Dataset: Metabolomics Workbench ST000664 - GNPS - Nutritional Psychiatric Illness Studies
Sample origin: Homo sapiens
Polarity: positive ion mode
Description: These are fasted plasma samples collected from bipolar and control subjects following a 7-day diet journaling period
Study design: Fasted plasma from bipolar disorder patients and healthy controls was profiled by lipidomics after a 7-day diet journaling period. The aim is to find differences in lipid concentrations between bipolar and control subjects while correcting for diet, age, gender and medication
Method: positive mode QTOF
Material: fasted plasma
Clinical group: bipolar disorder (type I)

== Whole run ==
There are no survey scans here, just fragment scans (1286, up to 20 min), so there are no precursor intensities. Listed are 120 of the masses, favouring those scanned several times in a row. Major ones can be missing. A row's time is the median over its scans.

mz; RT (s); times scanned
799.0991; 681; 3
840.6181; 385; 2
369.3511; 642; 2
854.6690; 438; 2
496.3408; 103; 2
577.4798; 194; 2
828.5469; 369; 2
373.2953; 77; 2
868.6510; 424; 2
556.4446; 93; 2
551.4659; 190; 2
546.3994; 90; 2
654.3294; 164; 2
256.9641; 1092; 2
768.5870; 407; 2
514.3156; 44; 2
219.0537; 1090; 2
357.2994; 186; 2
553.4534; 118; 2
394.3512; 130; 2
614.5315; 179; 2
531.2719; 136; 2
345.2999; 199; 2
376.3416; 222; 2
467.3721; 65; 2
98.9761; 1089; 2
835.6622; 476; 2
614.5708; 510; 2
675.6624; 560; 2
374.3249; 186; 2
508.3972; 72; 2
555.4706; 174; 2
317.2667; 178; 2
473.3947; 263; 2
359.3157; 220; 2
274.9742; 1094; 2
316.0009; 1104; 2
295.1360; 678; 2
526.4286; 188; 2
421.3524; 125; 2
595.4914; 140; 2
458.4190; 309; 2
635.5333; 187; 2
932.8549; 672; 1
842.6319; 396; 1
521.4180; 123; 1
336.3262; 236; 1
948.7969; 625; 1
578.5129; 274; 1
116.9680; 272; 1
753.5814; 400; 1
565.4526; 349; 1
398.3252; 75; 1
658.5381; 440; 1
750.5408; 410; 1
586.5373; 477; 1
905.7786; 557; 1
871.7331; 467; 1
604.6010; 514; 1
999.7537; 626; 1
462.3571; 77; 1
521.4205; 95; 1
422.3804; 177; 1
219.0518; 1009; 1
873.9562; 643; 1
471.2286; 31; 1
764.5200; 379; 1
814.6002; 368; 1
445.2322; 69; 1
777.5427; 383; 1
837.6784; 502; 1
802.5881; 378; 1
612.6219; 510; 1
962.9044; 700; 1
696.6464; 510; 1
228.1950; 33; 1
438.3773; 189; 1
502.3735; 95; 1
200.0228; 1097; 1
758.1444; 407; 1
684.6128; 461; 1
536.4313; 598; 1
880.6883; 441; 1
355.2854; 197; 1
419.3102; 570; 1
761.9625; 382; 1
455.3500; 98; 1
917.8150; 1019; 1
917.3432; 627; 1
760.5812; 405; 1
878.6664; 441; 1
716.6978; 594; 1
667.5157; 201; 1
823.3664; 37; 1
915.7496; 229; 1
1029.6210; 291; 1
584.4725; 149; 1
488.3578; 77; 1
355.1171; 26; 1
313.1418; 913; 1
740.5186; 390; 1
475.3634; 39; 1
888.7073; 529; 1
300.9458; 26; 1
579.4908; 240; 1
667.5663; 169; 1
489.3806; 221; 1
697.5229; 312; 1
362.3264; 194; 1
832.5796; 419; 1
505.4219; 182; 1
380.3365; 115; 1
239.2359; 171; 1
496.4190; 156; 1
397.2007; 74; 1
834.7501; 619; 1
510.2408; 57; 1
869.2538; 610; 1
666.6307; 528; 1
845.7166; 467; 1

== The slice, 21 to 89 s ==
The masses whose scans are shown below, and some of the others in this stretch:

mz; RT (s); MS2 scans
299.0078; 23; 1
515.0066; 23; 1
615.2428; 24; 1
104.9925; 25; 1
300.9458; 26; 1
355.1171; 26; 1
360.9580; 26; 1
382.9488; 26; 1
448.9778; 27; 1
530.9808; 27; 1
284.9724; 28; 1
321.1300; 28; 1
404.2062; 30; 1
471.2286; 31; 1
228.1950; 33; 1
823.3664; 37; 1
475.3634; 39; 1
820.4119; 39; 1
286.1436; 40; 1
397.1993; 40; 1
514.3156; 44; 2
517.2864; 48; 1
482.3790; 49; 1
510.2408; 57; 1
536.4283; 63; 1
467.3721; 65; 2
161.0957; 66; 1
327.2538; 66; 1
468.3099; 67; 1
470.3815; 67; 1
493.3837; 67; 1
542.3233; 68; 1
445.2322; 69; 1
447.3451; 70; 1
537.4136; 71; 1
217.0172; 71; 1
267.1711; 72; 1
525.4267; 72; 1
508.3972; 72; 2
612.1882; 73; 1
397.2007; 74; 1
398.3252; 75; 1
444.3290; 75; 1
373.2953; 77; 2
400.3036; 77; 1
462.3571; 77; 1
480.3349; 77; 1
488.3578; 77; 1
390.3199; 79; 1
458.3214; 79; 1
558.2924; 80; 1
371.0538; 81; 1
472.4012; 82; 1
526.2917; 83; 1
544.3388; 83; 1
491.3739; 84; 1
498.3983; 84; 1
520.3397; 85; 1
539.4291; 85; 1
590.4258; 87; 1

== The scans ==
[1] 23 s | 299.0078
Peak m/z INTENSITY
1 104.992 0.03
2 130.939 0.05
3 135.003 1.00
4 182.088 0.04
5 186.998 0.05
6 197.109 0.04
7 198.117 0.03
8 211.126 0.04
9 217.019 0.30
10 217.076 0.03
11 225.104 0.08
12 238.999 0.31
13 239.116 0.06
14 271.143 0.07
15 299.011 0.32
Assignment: Ranked ion formulas (unconfirmed): C7H12N2O7PS+ 0.10.

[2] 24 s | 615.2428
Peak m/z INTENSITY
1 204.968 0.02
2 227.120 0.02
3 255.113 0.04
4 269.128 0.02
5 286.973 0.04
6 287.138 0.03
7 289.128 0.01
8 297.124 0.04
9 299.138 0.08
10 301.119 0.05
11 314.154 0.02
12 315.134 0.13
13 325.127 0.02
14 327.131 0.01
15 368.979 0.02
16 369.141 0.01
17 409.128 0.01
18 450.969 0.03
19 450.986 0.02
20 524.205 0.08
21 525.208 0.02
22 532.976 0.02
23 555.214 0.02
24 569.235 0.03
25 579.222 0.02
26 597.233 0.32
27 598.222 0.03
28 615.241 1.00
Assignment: Likely formula C33H34N4O8 ([M+H]+, ion C33H35N4O8+).
Fragment ions: 227.120: C14H15N2O+ | 255.113: C15H15N2O2+ | 269.128: C16H17N2O2+ | 297.124: C17H17N2O3+ | 301.119: C16H17N2O4+ | 315.134: C17H19N2O4+ | 327.131: C13H19N4O6+ | 369.141: C15H21N4O7+ | 555.214: C32H31N2O7+ loss of CH4N2O | 579.222: C33H31N4O6+ loss of 2 H2O | 597.233: C33H33N4O7+ loss of H2O | 598.222: C33H32N3O8+ loss of NH3 | 615.241: precursor

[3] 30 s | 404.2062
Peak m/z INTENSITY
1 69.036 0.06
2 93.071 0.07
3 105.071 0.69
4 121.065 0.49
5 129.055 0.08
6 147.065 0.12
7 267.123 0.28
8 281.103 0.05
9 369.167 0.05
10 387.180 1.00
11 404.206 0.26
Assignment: Likely formula C22H26O6 ([M+NH4]+, ion C22H30NO6+).
Fragment ions: 93.071: C7H9+ | 105.071: C8H9+ | 121.065: C8H9O+ | 129.055: C6H9O3+ | 147.065: C6H11O4+ | 267.123: C14H19O5+ | 281.103: C14H17O6+ | 387.180: C22H27O6+ loss of NH3 | 404.206: precursor
Candidates for C22H26O6 [M+NH4]+, with the chance of each: Cc1ccc(C2OC3COC(c4ccc(C)cc4)OC3C(C(O)CO)O2)cc1, p=47% | Cc1cccc(C2OC3COC(c4cccc(C)c4)OC3C(C(O)CO)O2)c1, p=6% | Cc1ccccc1C1OC2COC(c3ccccc3C)OC2C(C(O)CO)O1, p=5% | Cc1ccc(C2OCC(C3OC(c4ccc(C)cc4)OC3C(O)CO)O2)cc1, p=4% | something else, p=38%

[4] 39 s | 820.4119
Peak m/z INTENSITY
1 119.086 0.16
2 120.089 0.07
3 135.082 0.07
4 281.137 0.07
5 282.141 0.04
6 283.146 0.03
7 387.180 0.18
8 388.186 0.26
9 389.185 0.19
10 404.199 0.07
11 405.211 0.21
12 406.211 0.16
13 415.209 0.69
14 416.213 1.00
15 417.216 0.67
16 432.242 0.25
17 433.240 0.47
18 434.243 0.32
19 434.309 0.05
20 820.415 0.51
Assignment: Fragments with one fitting formula: 135.082 C9H11O+, 119.086 C9H11+.

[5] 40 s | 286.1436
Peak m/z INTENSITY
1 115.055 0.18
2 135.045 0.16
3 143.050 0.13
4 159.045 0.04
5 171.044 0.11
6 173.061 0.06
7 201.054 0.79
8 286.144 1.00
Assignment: [M+H]+, C17H19NO3, O=C(C=CC=Cc1ccc2c(c1)OCO2)N1CCCCC1, Piperine [level 2].
Fragment ions: 115.055: C9H7+ | 135.045: C8H7O2+ | 143.050: C10H7O+ | 159.045: C10H7O2+ | 171.044: C11H7O2+ | 173.061: C11H9O2+ (piece *C=CC=Cc1ccc2c(c1)OCO2) | 201.054: C12H9O3+ (piece *C(=O)C=CC=Cc1ccc2c(c1)OCO2) | 286.144: precursor

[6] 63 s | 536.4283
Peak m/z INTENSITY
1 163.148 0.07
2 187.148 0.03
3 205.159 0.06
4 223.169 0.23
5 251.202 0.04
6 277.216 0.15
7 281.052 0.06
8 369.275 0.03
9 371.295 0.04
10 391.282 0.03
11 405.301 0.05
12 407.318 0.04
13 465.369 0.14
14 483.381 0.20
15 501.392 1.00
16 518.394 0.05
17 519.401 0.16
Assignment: Likely formula C32H54O5 ([M+NH4]+, ion C32H58NO5+).
Fragment ions: 163.148: C12H19+ | 205.159: C14H21O+ | 223.169: C14H23O2+ | 251.202: C16H27O2+ | 277.216: C18H29O2+ | 405.301: C25H41O4+ | 407.318: C25H43O4+ | 483.381: C32H51O3+ loss of 2 H2O + NH3 | 501.392: C32H53O4+ loss of H2O + NH3

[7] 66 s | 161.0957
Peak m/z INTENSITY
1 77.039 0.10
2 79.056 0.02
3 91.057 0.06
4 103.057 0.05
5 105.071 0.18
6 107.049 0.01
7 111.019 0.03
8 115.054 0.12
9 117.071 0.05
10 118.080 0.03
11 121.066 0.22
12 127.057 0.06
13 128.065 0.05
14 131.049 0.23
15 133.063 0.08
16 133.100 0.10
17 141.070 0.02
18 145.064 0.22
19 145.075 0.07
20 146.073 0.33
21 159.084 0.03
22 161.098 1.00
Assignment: Ion formula C11H13O+; adduct and structure open.
Fragment ions: 77.039: C6H5+ loss of C5H8O | 105.071: C8H9+ loss of C3H4O | 115.054: C9H7+ loss of C2H6O | 117.071: C9H9+ loss of C2H4O | 121.066: C8H9O+ loss of C3H4 | 131.049: C9H7O+ loss of C2H6 | 146.073: C10H10O+• | 161.098: precursor

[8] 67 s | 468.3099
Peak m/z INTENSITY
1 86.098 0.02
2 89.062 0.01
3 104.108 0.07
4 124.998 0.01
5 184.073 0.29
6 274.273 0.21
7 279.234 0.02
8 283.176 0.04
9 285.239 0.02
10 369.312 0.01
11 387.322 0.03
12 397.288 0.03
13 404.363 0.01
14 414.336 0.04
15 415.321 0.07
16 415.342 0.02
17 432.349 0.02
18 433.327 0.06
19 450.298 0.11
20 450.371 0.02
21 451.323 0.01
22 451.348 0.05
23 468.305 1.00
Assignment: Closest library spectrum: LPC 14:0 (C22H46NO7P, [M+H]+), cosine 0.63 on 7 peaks; too weak to name it. Fragments with one fitting formula: 104.108 C5H14NO+. Often a marker: 104.108 (choline); isomers are possible.

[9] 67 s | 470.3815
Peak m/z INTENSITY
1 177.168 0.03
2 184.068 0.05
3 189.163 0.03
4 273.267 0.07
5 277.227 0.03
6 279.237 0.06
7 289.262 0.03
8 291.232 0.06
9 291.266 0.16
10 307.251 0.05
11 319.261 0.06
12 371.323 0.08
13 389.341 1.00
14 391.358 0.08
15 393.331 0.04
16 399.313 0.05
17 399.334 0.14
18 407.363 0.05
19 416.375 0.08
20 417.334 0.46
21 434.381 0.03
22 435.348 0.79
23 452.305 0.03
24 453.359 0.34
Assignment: Ion formula C27H52NO5+; adduct and structure open.
Fragment ions: 389.341: C26H45O2+ | 391.358: C26H47O2+ loss of CH5NO3 | 399.313: C23H43O5+ loss of C4H9N | 416.375: C24H50NO4+ loss of C3H2O | 435.348: C27H47O4+ loss of H2O + NH3 | 453.359: C27H49O5+ loss of NH3

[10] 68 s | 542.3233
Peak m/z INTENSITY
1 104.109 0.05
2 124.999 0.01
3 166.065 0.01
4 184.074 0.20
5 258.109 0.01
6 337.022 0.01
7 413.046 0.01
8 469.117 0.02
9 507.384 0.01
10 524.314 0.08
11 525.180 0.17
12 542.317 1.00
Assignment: Level 3: LPC 20:5 | C28H48NO7P | [M+H]+.
Fragment ions: 166.065: C12H8N+ | 184.074: C5H15NO4P+ | 524.314: C28H47NO6P+ loss of H2O

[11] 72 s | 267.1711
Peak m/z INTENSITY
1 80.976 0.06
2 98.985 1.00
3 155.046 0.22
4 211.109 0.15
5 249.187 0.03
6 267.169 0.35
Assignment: C12H27O4P, seen as [M+H]+; assigned to Tributyl phosphate, CCCCOP(=O)(OCCCC)OCCCC.
Fragment ions: 98.985: H4O4P+ | 211.109: C8H20O4P+ (piece *OP(=O)(OCCCC)OCCCC) | 267.169: precursor
Candidates for C12H27O4P [M+H]+, with the chance of each: Tributyl phosphate, CCCCOP(=O)(OCCCC)OCCCC, p=92% | something else, p=8%

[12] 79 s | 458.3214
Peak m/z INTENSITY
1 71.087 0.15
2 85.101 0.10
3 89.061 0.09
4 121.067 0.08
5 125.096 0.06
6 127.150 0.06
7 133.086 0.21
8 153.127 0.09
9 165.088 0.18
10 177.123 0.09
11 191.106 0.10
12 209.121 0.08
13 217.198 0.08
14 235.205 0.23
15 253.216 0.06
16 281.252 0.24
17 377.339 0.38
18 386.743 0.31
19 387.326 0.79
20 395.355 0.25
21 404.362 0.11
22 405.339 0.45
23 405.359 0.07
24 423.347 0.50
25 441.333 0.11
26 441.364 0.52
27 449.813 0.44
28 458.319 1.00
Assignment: Fragments with one fitting formula: 89.061 C4H9O2+, 85.101 C6H13+, 71.087 C5H11+.

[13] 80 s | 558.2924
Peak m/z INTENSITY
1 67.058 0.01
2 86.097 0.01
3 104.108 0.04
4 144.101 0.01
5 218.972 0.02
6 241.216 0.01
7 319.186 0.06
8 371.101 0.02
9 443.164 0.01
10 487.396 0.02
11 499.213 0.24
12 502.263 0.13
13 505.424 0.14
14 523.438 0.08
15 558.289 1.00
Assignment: Fragments with one fitting formula: 104.108 C5H14NO+, 86.097 C5H12N+. Often a marker: 104.108 (choline); isomers are possible.

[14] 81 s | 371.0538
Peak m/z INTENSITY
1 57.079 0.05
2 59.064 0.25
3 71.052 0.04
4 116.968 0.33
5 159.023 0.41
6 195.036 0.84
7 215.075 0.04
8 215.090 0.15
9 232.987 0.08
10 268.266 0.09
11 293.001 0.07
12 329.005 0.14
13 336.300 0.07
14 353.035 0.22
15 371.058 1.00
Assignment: Reads as metal adduct ion. A better scan would help confirm this.

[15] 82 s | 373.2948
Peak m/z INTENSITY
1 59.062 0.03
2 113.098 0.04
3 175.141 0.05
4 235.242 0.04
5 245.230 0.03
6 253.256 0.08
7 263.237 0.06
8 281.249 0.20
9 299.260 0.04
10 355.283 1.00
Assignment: A weak lead: MG 18:1;O, C21H40O5, [M+H]+.
Fragment ions: 235.242: C17H31+ | 263.237: C18H31O+ | 281.249: C18H33O2+ loss of C3H8O3 | 299.260: C18H35O3+ loss of C3H6O2 | 355.283: C21H39O4+ loss of H2O

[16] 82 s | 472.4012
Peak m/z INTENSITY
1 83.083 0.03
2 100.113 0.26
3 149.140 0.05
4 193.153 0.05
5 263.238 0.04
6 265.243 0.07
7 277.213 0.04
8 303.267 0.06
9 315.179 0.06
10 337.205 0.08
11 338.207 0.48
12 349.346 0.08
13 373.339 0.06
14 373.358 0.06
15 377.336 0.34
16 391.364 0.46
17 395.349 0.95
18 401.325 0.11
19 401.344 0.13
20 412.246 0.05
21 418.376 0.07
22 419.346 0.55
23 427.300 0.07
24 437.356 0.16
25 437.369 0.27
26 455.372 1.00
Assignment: Neutral losses: H2O + NH3 to 437.369. Fragments with one fitting formula: 149.140 C5H17N4O+, 100.113 C6H14N+.

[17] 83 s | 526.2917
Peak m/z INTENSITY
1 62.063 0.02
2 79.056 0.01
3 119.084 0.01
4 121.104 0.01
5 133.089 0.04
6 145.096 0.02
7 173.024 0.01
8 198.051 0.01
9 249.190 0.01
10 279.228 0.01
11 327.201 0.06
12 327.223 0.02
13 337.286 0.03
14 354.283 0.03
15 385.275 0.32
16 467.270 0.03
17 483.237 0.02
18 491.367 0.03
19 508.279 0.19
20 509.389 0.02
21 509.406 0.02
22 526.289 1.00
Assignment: [M+H]+ of LPE 22:6, C27H44NO7P (rule-based lipid annotation). The chain is known only by its carbons and double bonds.
Fragment ions: 327.201: C24H25N+• | 385.275: C25H37O3+ | 526.289: precursor

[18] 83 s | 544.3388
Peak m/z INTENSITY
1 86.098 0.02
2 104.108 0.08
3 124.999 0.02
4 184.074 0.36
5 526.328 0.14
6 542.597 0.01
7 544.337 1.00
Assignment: [M+H]+ of LPC 20:4, C28H50NO7P (rule-based lipid annotation).
Fragment ions: 104.108: C5H14NO+ | 124.999: C2H6O4P+ | 184.074: C5H15NO4P+ | 526.328: C28H49NO6P+ loss of H2O | 544.337: precursor

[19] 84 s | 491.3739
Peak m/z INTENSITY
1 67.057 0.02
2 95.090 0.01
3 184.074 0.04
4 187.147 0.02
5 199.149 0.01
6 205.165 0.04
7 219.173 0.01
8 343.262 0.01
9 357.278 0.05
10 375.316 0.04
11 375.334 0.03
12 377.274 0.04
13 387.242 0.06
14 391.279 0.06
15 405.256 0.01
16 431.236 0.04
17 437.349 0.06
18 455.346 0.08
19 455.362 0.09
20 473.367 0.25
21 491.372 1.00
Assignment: Ion formula probably C30H51O5+. A better scan would help confirm this.

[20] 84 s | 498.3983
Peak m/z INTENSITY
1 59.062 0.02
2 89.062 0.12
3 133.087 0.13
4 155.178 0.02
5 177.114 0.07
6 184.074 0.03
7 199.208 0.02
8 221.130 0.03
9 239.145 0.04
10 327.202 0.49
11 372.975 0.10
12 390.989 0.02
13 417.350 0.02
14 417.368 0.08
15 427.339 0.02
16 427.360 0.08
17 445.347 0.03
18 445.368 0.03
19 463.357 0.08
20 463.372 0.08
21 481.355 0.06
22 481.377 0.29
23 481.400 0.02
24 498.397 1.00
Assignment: [M+NH4]+ of C25H52O8; a weak lead is CCCCCCCCCCCOCCOCCOCCOCCOCCOCCOCCO or something close to it. A better scan would help confirm this.
Fragment ions: 133.087: C6H13O3+ | 177.114: C11H15NO+• | 327.202: C14H31O8+ | 481.377: C25H53O8+ loss of NH3 | 498.397: precursor

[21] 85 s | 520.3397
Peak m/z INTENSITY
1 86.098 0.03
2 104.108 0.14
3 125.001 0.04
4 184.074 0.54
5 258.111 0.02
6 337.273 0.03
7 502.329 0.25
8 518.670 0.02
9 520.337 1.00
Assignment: [M+H]+ of LPC 18:2, C26H50NO7P (rule-based lipid annotation). Double-bond position and branching are not determined.
Fragment ions: 104.108: C5H14NO+ | 125.001: C2H6O4P+ | 184.074: C5H15NO4P+ | 337.273: C21H37O3+ | 502.329: C26H49NO6P+ loss of H2O | 520.337: precursor

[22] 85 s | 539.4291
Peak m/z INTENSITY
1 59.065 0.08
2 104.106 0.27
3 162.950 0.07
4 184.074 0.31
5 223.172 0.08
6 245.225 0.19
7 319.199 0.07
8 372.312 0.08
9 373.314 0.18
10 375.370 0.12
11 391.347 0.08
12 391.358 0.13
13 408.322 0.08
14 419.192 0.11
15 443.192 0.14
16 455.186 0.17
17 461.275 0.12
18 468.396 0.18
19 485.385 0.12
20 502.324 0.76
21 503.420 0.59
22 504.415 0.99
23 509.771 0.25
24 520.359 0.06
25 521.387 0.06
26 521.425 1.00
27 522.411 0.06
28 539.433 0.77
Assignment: Neutral losses: H2O to 521.425. Fragments with one fitting formula: 104.106 C5H14NO+. Often a marker: 104.106 (choline); isomers are possible.

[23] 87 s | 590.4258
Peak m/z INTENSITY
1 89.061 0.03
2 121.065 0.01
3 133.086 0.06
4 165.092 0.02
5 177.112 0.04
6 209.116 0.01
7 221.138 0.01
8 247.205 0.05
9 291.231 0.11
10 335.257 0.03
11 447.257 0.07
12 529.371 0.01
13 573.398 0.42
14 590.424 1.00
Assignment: Likely formula C31H56O9 ([M+NH4]+, ion C31H60NO9+).
Fragment ions: 165.092: C10H13O2+ | 247.205: C17H27O+ | 291.231: C19H31O2+ | 447.257: C22H39O9+ | 573.398: C31H57O9+ loss of NH3 | 590.424: precursor
Candidates for C31H56O9 [M+NH4]+, with the chance of each: CCCCCCCCCc1ccc(OCCOCCOCCOCCOCCOCCOCCOCCO)cc1, p=43% | CCCCCCC(C)(C)c1ccc(OCCOCCOCCOCCOCCOCCOCCOCCO)cc1, p=11% | CCCCC(CCCC)c1ccc(OCCOCCOCCOCCOCCOCCOCCOCCO)cc1, p=4% | CCC(C)CCC(CC)c1ccc(OCCOCCOCCOCCOCCOCCOCCOCCO)cc1, p=4% | something else, p=38%

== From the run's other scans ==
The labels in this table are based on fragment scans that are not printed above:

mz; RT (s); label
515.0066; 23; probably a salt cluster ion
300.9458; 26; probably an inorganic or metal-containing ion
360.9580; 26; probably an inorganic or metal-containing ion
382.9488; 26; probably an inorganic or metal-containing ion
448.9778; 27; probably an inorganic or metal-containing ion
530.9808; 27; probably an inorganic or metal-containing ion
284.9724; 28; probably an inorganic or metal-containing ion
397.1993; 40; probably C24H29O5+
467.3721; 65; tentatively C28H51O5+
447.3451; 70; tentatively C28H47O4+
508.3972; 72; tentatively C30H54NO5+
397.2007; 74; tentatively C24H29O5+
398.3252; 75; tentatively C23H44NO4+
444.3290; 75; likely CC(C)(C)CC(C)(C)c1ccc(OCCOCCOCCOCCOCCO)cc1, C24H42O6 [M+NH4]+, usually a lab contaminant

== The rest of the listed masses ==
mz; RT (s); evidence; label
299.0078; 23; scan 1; unknown
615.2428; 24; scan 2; probably C33H34N4O8 [M+H]+
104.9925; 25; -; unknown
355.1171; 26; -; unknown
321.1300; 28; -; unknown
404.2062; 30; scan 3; probably C22H26O6 [M+NH4]+
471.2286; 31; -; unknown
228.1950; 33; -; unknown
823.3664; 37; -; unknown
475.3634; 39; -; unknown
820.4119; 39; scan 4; unknown
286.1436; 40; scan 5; putatively Piperine, C17H19NO3 [M+H]+
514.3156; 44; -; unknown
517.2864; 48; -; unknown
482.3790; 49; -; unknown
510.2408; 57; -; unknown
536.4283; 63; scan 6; probably C32H54O5 [M+NH4]+
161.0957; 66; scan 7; C11H13O+
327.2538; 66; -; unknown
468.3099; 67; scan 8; unknown
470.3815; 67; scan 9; C27H52NO5+
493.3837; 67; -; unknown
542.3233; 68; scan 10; LPC 20:5, C28H48NO7P [M+H]+
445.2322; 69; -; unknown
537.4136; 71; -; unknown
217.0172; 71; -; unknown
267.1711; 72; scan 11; Tributyl phosphate, C12H27O4P [M+H]+, usually a lab contaminant
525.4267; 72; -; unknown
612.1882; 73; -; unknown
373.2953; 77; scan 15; tentatively MG 18:1;O, C21H40O5 [M+H]+
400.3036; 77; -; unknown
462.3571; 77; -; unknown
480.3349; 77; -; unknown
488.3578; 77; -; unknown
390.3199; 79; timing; probably [M+NH4]+ of the molecule that gives 373.2953 (tentatively MG 18:1;O)
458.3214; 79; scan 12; unknown
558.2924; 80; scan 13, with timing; probably [M+K]+ of the molecule that gives 520.3397 (LPC 18:2)
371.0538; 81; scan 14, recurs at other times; probably a metal adduct ion (perhaps background, or a peak's tail)
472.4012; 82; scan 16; unknown
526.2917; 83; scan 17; LPE 22:6, C27H44NO7P [M+H]+
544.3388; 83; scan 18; LPC 20:4, C28H50NO7P [M+H]+
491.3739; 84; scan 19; tentatively C30H51O5+
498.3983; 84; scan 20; tentatively CCCCCCCCCCCOCCOCCOCCOCCOCCOCCOCCO or an isomer, C25H52O8 [M+NH4]+, usually a lab contaminant
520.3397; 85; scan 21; LPC 18:2, C26H50NO7P [M+H]+
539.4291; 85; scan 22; unknown
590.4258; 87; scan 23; probably C31H56O9 [M+NH4]+, in a PEG-type series, so probably a contaminant

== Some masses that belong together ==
- At 77 s, 2 masses probably come from one molecule, tentatively MG 18:1;O (C21H40O5): 373.2953 [M+H]+ and 390.3199 [M+NH4]+.
- At 85 s, 2 masses probably come from one molecule, LPC 18:2 (C26H50NO7P): 520.3397 [M+H]+ and 558.2924 [M+K]+.